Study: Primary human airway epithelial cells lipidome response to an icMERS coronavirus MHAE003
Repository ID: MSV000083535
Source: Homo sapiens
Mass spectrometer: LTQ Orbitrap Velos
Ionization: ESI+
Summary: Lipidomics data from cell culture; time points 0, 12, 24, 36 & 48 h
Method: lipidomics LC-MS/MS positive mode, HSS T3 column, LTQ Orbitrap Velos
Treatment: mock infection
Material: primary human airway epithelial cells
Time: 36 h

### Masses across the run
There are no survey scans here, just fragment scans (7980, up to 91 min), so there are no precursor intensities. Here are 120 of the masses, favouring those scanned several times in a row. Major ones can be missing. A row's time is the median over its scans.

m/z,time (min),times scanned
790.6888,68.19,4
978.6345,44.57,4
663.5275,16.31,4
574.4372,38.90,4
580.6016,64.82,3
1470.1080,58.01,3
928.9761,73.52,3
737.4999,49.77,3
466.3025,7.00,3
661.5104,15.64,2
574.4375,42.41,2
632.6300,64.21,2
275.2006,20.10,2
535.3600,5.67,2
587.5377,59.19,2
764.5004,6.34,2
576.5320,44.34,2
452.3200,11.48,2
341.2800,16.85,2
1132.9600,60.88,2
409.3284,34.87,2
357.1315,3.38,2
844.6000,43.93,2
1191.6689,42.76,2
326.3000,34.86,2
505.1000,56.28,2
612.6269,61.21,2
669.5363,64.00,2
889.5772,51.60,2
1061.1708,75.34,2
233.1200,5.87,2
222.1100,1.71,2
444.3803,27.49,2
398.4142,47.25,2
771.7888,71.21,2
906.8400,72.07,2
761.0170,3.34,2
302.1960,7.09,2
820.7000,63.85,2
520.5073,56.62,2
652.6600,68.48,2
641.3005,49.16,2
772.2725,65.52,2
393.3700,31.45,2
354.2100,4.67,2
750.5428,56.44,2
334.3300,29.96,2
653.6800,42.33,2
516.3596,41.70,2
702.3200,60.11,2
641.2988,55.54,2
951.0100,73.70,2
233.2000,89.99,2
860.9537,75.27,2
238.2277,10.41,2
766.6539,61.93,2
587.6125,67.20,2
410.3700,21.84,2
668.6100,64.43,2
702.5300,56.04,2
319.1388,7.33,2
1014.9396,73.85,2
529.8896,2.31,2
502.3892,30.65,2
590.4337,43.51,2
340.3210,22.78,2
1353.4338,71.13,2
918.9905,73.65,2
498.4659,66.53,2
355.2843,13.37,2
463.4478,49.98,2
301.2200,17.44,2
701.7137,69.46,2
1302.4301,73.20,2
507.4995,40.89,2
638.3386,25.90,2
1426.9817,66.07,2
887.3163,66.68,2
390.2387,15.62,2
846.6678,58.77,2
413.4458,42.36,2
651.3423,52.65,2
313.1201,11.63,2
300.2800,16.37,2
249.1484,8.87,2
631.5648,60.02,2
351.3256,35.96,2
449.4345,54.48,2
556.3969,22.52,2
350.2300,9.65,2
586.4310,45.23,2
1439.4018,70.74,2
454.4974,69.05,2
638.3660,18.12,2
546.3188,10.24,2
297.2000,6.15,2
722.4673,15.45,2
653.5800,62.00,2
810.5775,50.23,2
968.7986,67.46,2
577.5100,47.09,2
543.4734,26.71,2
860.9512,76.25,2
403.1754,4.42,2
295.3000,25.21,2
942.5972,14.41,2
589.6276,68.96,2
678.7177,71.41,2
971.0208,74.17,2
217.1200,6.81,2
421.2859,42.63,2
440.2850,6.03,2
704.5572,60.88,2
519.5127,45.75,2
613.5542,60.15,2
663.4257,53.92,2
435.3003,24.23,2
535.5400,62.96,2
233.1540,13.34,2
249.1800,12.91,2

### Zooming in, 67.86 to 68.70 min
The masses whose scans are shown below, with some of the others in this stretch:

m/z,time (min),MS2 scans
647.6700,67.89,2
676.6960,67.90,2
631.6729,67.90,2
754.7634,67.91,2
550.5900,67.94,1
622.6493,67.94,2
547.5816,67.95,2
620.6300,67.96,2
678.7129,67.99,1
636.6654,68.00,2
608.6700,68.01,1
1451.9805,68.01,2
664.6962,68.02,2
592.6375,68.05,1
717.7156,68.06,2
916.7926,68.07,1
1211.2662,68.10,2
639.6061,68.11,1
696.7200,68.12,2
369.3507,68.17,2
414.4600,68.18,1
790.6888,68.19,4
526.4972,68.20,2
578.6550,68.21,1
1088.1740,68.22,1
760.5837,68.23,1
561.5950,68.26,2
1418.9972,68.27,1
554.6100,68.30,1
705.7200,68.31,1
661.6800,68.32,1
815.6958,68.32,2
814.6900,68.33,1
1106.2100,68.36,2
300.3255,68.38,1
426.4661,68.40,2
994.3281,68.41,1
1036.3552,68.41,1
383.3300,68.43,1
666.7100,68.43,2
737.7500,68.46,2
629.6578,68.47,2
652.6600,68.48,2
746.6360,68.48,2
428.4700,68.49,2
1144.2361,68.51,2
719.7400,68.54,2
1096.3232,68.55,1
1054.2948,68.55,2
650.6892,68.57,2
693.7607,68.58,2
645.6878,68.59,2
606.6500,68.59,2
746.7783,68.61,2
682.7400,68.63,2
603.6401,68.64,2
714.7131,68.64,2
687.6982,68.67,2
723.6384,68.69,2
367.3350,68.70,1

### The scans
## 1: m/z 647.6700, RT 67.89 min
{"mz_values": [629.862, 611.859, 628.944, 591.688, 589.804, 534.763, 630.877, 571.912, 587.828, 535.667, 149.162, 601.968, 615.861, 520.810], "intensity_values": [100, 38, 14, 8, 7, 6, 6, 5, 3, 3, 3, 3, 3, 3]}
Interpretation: Likely inorganic or metal-containing ion.

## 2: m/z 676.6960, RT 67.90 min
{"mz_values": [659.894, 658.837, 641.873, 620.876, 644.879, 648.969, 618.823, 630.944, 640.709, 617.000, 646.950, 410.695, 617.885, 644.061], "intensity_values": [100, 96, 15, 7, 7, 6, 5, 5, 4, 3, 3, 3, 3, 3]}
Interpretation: Likely inorganic or metal-containing ion.

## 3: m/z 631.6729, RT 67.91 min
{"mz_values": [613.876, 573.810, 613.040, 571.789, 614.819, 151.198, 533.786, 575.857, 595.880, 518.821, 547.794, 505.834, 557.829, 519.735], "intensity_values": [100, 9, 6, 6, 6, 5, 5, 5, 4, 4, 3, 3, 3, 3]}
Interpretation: Likely inorganic or metal-containing ion.

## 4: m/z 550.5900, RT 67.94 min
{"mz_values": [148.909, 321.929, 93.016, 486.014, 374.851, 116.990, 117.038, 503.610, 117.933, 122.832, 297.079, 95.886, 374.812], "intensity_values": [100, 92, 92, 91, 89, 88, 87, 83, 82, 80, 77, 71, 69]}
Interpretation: Likely inorganic or metal-containing ion.

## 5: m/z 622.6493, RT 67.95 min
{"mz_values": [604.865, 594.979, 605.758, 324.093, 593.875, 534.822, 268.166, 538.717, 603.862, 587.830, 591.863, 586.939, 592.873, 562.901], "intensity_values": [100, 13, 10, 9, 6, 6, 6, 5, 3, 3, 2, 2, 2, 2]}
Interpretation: Likely inorganic or metal-containing ion.

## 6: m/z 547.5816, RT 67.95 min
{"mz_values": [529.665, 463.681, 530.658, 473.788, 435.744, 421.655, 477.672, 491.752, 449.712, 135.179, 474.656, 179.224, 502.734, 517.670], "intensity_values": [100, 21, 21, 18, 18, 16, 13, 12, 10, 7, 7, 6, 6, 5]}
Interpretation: Likely inorganic or metal-containing ion.

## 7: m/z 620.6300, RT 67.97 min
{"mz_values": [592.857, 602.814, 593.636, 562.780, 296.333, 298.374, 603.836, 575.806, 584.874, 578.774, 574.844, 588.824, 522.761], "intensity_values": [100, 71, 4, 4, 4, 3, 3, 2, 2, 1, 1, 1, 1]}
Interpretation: Likely inorganic or metal-containing ion. A better scan would help confirm this.

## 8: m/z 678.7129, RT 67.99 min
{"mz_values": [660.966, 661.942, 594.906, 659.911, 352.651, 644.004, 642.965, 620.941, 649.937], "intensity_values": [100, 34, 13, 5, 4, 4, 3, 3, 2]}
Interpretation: Likely inorganic or metal-containing ion.

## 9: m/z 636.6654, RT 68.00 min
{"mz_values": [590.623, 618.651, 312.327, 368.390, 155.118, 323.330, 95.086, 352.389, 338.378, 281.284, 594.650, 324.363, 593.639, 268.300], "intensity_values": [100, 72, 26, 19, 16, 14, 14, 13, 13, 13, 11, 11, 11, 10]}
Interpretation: Losses from the precursor: C2H6O to 590.623. Small ions: 95.086 C7H11+. Formula: undetermined. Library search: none.

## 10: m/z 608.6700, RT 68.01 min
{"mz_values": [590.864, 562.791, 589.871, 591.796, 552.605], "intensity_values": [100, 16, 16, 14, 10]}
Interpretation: Ion formula probably C41H86NO+.

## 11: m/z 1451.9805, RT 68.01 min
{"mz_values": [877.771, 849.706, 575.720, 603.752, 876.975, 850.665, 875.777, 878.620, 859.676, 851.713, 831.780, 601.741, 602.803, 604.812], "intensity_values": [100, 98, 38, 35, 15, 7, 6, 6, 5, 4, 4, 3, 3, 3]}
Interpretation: Ion formula probably C79H146NaO17P2+. A better scan would help confirm this. Much of the strong signal is not assigned to this ion.

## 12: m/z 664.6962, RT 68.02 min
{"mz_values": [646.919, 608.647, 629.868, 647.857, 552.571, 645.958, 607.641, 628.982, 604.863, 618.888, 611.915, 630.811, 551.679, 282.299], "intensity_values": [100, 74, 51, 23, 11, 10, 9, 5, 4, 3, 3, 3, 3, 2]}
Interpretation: Ion formula probably C44H90NO2+. A better scan would help confirm this.

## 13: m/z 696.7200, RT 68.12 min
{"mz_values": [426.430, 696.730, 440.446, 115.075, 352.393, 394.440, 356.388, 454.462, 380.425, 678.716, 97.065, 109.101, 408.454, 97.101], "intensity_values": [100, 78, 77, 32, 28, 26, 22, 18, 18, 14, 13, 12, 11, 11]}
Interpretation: Ranked ion formulas (unconfirmed): C45H94NO3+ 0.51. Assuming C45H94NO3+: fragment formulas: 454.462 C29H60NO2+, 440.446 C28H58NO2+, 426.430 C27H56NO2+, 394.440 C27H56N+, 380.425 C26H54N+, 356.388 C23H50NO+, 352.393 C24H50N+, 115.075 C6H11O2+, 109.101 C8H13+, 97.101 C7H13+, 97.065 C6H9O+. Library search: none.

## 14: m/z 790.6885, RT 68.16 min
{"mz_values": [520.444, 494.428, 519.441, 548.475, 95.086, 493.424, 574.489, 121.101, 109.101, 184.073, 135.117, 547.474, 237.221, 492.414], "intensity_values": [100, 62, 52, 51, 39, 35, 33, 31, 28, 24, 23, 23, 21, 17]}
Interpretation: Lipid: TG 46:3 (C49H88O6, [M+NH4]+). Only the total of carbons and double bonds is known.
Assigned peaks: 95.086 C7H11+; 109.101 C8H13+; 121.101 C9H13+; 135.117 C10H15+; 237.221 C16H29O+; 493.424 C31H57O4+; 519.441 C33H59O4+; 547.474 C35H63O4+

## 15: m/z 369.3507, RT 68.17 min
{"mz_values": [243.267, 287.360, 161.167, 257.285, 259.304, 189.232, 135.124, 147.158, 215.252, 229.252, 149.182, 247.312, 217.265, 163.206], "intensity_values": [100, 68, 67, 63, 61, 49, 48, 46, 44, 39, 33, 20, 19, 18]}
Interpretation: Ion formula C27H45+; adduct and structure open. A better scan would help confirm this. Much of the strong signal is not assigned to this ion.

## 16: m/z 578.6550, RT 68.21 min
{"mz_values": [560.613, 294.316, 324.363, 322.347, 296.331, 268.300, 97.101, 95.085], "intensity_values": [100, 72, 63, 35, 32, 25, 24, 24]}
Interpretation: Small ions: 97.101 C7H13+, 95.085 C7H11+. Formula: undetermined. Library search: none.

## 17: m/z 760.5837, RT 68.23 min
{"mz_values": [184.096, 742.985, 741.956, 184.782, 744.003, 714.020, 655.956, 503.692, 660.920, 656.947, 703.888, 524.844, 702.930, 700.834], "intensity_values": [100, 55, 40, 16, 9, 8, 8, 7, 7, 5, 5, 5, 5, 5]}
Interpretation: Likely the lipid PC 34:1 (C42H82NO8P, [M+H]+).

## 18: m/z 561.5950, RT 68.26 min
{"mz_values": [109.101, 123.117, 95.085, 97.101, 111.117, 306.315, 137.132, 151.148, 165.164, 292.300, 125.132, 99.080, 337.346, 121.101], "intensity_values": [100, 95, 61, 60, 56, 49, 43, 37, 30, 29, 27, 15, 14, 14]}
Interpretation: Ion formula probably C39H77O+.
Assigned peaks: 95.085 C7H11+; 97.101 C7H13+; 99.080 C6H11O+; 109.101 C8H13+; 111.117 C8H15+; 121.101 C9H13+; 123.117 C9H15+; 125.132 C9H17+; 137.132 C10H17+; 151.148 C11H19+; 165.164 C12H21+; 337.346 C23H45O+
Chance of each structure for C39H76O [M+H]+: nonatriacont-30-en-2-one, CCCCCCCCC=CCCCCCCCCCCCCCCCCCCCCCCCCCCCC(C)=O: 0.35; other: 0.65

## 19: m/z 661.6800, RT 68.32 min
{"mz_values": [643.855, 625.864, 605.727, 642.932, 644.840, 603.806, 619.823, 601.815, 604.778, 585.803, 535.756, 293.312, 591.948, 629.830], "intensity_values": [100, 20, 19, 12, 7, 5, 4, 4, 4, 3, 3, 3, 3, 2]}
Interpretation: Likely inorganic or metal-containing ion.

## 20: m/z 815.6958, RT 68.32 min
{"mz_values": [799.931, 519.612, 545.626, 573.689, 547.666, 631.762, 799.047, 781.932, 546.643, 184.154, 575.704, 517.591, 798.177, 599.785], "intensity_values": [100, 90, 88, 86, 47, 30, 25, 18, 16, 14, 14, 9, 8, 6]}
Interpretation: Ion formula C47H96N2O6P+; adduct and structure open. A better scan would help confirm this.

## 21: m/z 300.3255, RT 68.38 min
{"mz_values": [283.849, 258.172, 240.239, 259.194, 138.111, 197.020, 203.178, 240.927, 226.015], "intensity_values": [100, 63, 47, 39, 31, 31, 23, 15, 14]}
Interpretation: Ion formula probably C19H42NO+. A better scan would help confirm this. Much of the strong signal is not assigned to this ion.

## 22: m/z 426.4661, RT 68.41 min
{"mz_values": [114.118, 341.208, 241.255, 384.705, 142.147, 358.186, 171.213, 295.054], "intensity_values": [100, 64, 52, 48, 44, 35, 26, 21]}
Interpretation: Ion formula C28H60NO+; adduct and structure open. A better scan would help confirm this. Much of the strong signal is not assigned to this ion.

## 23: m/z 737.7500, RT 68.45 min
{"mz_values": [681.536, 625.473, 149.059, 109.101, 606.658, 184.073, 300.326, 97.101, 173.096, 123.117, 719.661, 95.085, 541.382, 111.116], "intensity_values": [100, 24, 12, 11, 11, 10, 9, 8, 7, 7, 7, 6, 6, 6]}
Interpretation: Small ions: 123.117 C9H15+, 111.116 C8H15+, 109.101 C8H13+, 97.101 C7H13+, 95.085 C7H11+. Formula: undetermined. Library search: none.

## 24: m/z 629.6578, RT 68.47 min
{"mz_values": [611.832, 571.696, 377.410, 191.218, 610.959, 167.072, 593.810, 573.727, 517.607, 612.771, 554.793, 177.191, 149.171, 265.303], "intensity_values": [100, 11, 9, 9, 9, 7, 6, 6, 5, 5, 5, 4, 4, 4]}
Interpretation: Likely inorganic or metal-containing ion.

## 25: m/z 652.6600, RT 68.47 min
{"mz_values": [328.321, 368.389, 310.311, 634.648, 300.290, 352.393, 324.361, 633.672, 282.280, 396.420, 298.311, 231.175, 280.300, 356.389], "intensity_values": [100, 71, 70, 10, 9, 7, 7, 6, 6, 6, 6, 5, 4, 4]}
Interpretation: Likely the lipid Cer 42:0;O2 (C42H85NO3, [M+H]+).
Assigned peaks: 280.300 C19H38N+; 282.280 C18H36NO+; 298.311 C19H40NO+; 300.290 C18H38NO2+; 310.311 C20H40NO+; 324.361 C22H46N+; 328.321 C20H42NO2+; 352.393 C24H50N+; 356.389 C23H50NO+; 368.389 C24H50NO+; 396.420 C26H54NO+; 634.648 C42H84NO2+ loss of H2O

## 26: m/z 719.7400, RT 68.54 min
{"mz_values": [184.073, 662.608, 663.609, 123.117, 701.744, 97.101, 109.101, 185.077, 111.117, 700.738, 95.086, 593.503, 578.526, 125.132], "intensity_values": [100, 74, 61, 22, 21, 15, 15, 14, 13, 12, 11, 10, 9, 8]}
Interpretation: Small ions: 125.132 C9H17+, 123.117 C9H15+, 111.117 C8H15+, 109.101 C8H13+, 97.101 C7H13+, 95.086 C7H11+. Formula: undetermined. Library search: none.

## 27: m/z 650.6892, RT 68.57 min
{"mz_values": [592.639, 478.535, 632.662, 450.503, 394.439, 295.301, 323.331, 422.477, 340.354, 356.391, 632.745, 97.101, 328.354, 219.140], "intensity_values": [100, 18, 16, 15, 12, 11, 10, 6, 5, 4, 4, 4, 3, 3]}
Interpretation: Ranked ion formulas (unconfirmed): C42H88N3O+ 0.11. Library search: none.

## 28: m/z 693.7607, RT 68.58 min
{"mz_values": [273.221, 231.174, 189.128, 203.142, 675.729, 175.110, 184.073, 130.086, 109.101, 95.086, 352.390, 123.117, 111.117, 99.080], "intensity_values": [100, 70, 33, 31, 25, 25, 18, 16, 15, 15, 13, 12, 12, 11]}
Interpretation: Small ions: 123.117 C9H15+, 111.117 C8H15+, 109.101 C8H13+, 95.086 C7H11+. Ranked ion formulas (unconfirmed): C46H97N2O+ 0.21. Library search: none.

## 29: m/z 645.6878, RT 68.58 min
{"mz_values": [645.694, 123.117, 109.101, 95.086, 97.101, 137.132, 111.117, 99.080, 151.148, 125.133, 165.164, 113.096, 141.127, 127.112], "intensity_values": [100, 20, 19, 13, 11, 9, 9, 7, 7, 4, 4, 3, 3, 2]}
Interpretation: Ion formula probably C45H89O+.
Assigned peaks: 95.086 C7H11+; 97.101 C7H13+; 99.080 C6H11O+; 109.101 C8H13+; 111.117 C8H15+; 113.096 C7H13O+; 123.117 C9H15+; 125.133 C9H17+; 127.112 C8H15O+; 137.132 C10H17+; 141.127 C9H17O+; 151.148 C11H19+; 165.164 C12H21+; 645.694 C45H89O+ precursor

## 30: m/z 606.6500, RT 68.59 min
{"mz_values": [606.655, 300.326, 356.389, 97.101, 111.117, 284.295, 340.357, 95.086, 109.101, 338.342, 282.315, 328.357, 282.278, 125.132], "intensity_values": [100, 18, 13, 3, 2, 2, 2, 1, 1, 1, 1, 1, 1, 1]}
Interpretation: Small ions: 111.117 C8H15+, 109.101 C8H13+, 97.101 C7H13+, 95.086 C7H11+. Ranked ion formulas (unconfirmed): C41H84NO+ 0.14. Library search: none.

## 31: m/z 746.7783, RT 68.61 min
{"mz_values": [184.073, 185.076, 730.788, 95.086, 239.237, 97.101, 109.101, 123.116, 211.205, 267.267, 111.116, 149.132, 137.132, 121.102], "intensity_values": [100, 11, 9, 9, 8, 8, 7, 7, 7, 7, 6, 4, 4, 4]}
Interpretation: Small ions: 123.116 C9H15+, 111.116 C8H15+, 109.101 C8H13+, 97.101 C7H13+, 95.086 C7H11+. Formula: undetermined. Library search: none.

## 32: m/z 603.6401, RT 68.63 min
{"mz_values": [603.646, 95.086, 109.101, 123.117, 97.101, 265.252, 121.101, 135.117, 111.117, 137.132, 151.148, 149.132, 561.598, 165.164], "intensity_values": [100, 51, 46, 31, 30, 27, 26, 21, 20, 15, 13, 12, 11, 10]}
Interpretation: Ranked ion formulas (unconfirmed): C42H83O+ 0.52. The first would be C42H82O as [M+H]+. Assuming C42H83O+: fragment formulas: 561.598 C39H77O+, 265.252 C18H33O+, 165.164 C12H21+, 151.148 C11H19+, 149.132 C11H17+, 137.132 C10H17+, 135.117 C10H15+, 123.117 C9H15+, 121.101 C9H13+, 111.117 C8H15+, 109.101 C8H13+, 97.101 C7H13+, 95.086 C7H11+. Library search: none.

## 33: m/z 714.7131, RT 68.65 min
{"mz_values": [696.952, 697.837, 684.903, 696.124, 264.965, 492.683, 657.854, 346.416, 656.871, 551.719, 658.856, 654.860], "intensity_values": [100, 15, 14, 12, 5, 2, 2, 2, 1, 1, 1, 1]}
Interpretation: Ion formula C48H92NO2+; adduct and structure open. A better scan would help confirm this. Much of the strong signal is not assigned to this ion.

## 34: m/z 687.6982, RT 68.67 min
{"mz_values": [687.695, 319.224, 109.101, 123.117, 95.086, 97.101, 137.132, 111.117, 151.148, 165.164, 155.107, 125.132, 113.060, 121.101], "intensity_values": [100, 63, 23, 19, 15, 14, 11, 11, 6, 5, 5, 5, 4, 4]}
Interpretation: Small ions: 165.164 C12H21+, 151.148 C11H19+, 137.132 C10H17+, 125.132 C9H17+, 123.117 C9H15+, 121.101 C9H13+, 111.117 C8H15+, 109.101 C8H13+, 97.101 C7H13+, 95.086 C7H11+. Formula: undetermined. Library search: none.

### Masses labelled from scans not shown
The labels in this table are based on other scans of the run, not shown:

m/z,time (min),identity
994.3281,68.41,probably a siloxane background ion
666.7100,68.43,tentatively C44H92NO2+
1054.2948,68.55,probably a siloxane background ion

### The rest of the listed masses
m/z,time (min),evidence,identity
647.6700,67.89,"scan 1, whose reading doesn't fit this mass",unassigned
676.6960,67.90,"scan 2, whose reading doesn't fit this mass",unassigned
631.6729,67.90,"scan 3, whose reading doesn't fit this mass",unassigned
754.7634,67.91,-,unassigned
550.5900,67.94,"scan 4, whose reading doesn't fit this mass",unassigned
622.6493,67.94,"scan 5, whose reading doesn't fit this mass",unassigned
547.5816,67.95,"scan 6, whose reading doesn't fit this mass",unassigned
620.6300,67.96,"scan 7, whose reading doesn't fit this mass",unassigned
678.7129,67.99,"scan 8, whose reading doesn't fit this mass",unassigned
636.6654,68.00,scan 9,unassigned
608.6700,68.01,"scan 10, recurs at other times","tentatively C41H86NO+ (perhaps background, or a peak's tail)"
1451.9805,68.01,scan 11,tentatively C79H146NaO17P2+ (the spectrum may be mixed)
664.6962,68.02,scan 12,tentatively C44H90NO2+
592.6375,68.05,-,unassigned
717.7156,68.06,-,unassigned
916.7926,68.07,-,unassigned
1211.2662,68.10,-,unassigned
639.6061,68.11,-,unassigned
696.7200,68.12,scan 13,unassigned
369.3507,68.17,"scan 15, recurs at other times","probably C27H45+ (the spectrum may be mixed) (perhaps background, or a peak's tail)"
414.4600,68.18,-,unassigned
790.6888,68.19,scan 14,"TG 46:3, C49H88O6 [M+NH4]+"
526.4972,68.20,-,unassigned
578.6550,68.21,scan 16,unassigned
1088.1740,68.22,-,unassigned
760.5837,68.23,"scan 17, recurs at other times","likely PC 34:1, C42H82NO8P [M+H]+ (perhaps background, or a peak's tail)"
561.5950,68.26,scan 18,tentatively C39H77O+
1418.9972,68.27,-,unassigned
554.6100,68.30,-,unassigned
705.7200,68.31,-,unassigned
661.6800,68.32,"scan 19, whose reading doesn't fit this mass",unassigned
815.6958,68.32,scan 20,probably C47H96N2O6P+
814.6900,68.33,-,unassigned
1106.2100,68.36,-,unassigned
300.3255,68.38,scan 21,tentatively C19H42NO+ (the spectrum may be mixed)
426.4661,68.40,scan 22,probably C28H60NO+ (the spectrum may be mixed)
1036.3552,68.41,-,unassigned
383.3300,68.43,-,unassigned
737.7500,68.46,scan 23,unassigned
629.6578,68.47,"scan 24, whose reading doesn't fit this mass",unassigned
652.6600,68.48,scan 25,"likely Cer 42:0;O2, C42H85NO3 [M+H]+"
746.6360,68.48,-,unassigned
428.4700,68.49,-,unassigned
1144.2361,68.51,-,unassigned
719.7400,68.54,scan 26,unassigned
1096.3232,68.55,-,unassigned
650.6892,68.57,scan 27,unassigned
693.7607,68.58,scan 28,unassigned
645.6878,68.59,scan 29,tentatively C45H89O+
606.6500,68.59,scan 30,unassigned
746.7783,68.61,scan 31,unassigned
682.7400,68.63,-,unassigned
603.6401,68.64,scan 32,unassigned
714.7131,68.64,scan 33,probably C48H92NO2+ (the spectrum may be mixed)
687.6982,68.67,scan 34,unassigned
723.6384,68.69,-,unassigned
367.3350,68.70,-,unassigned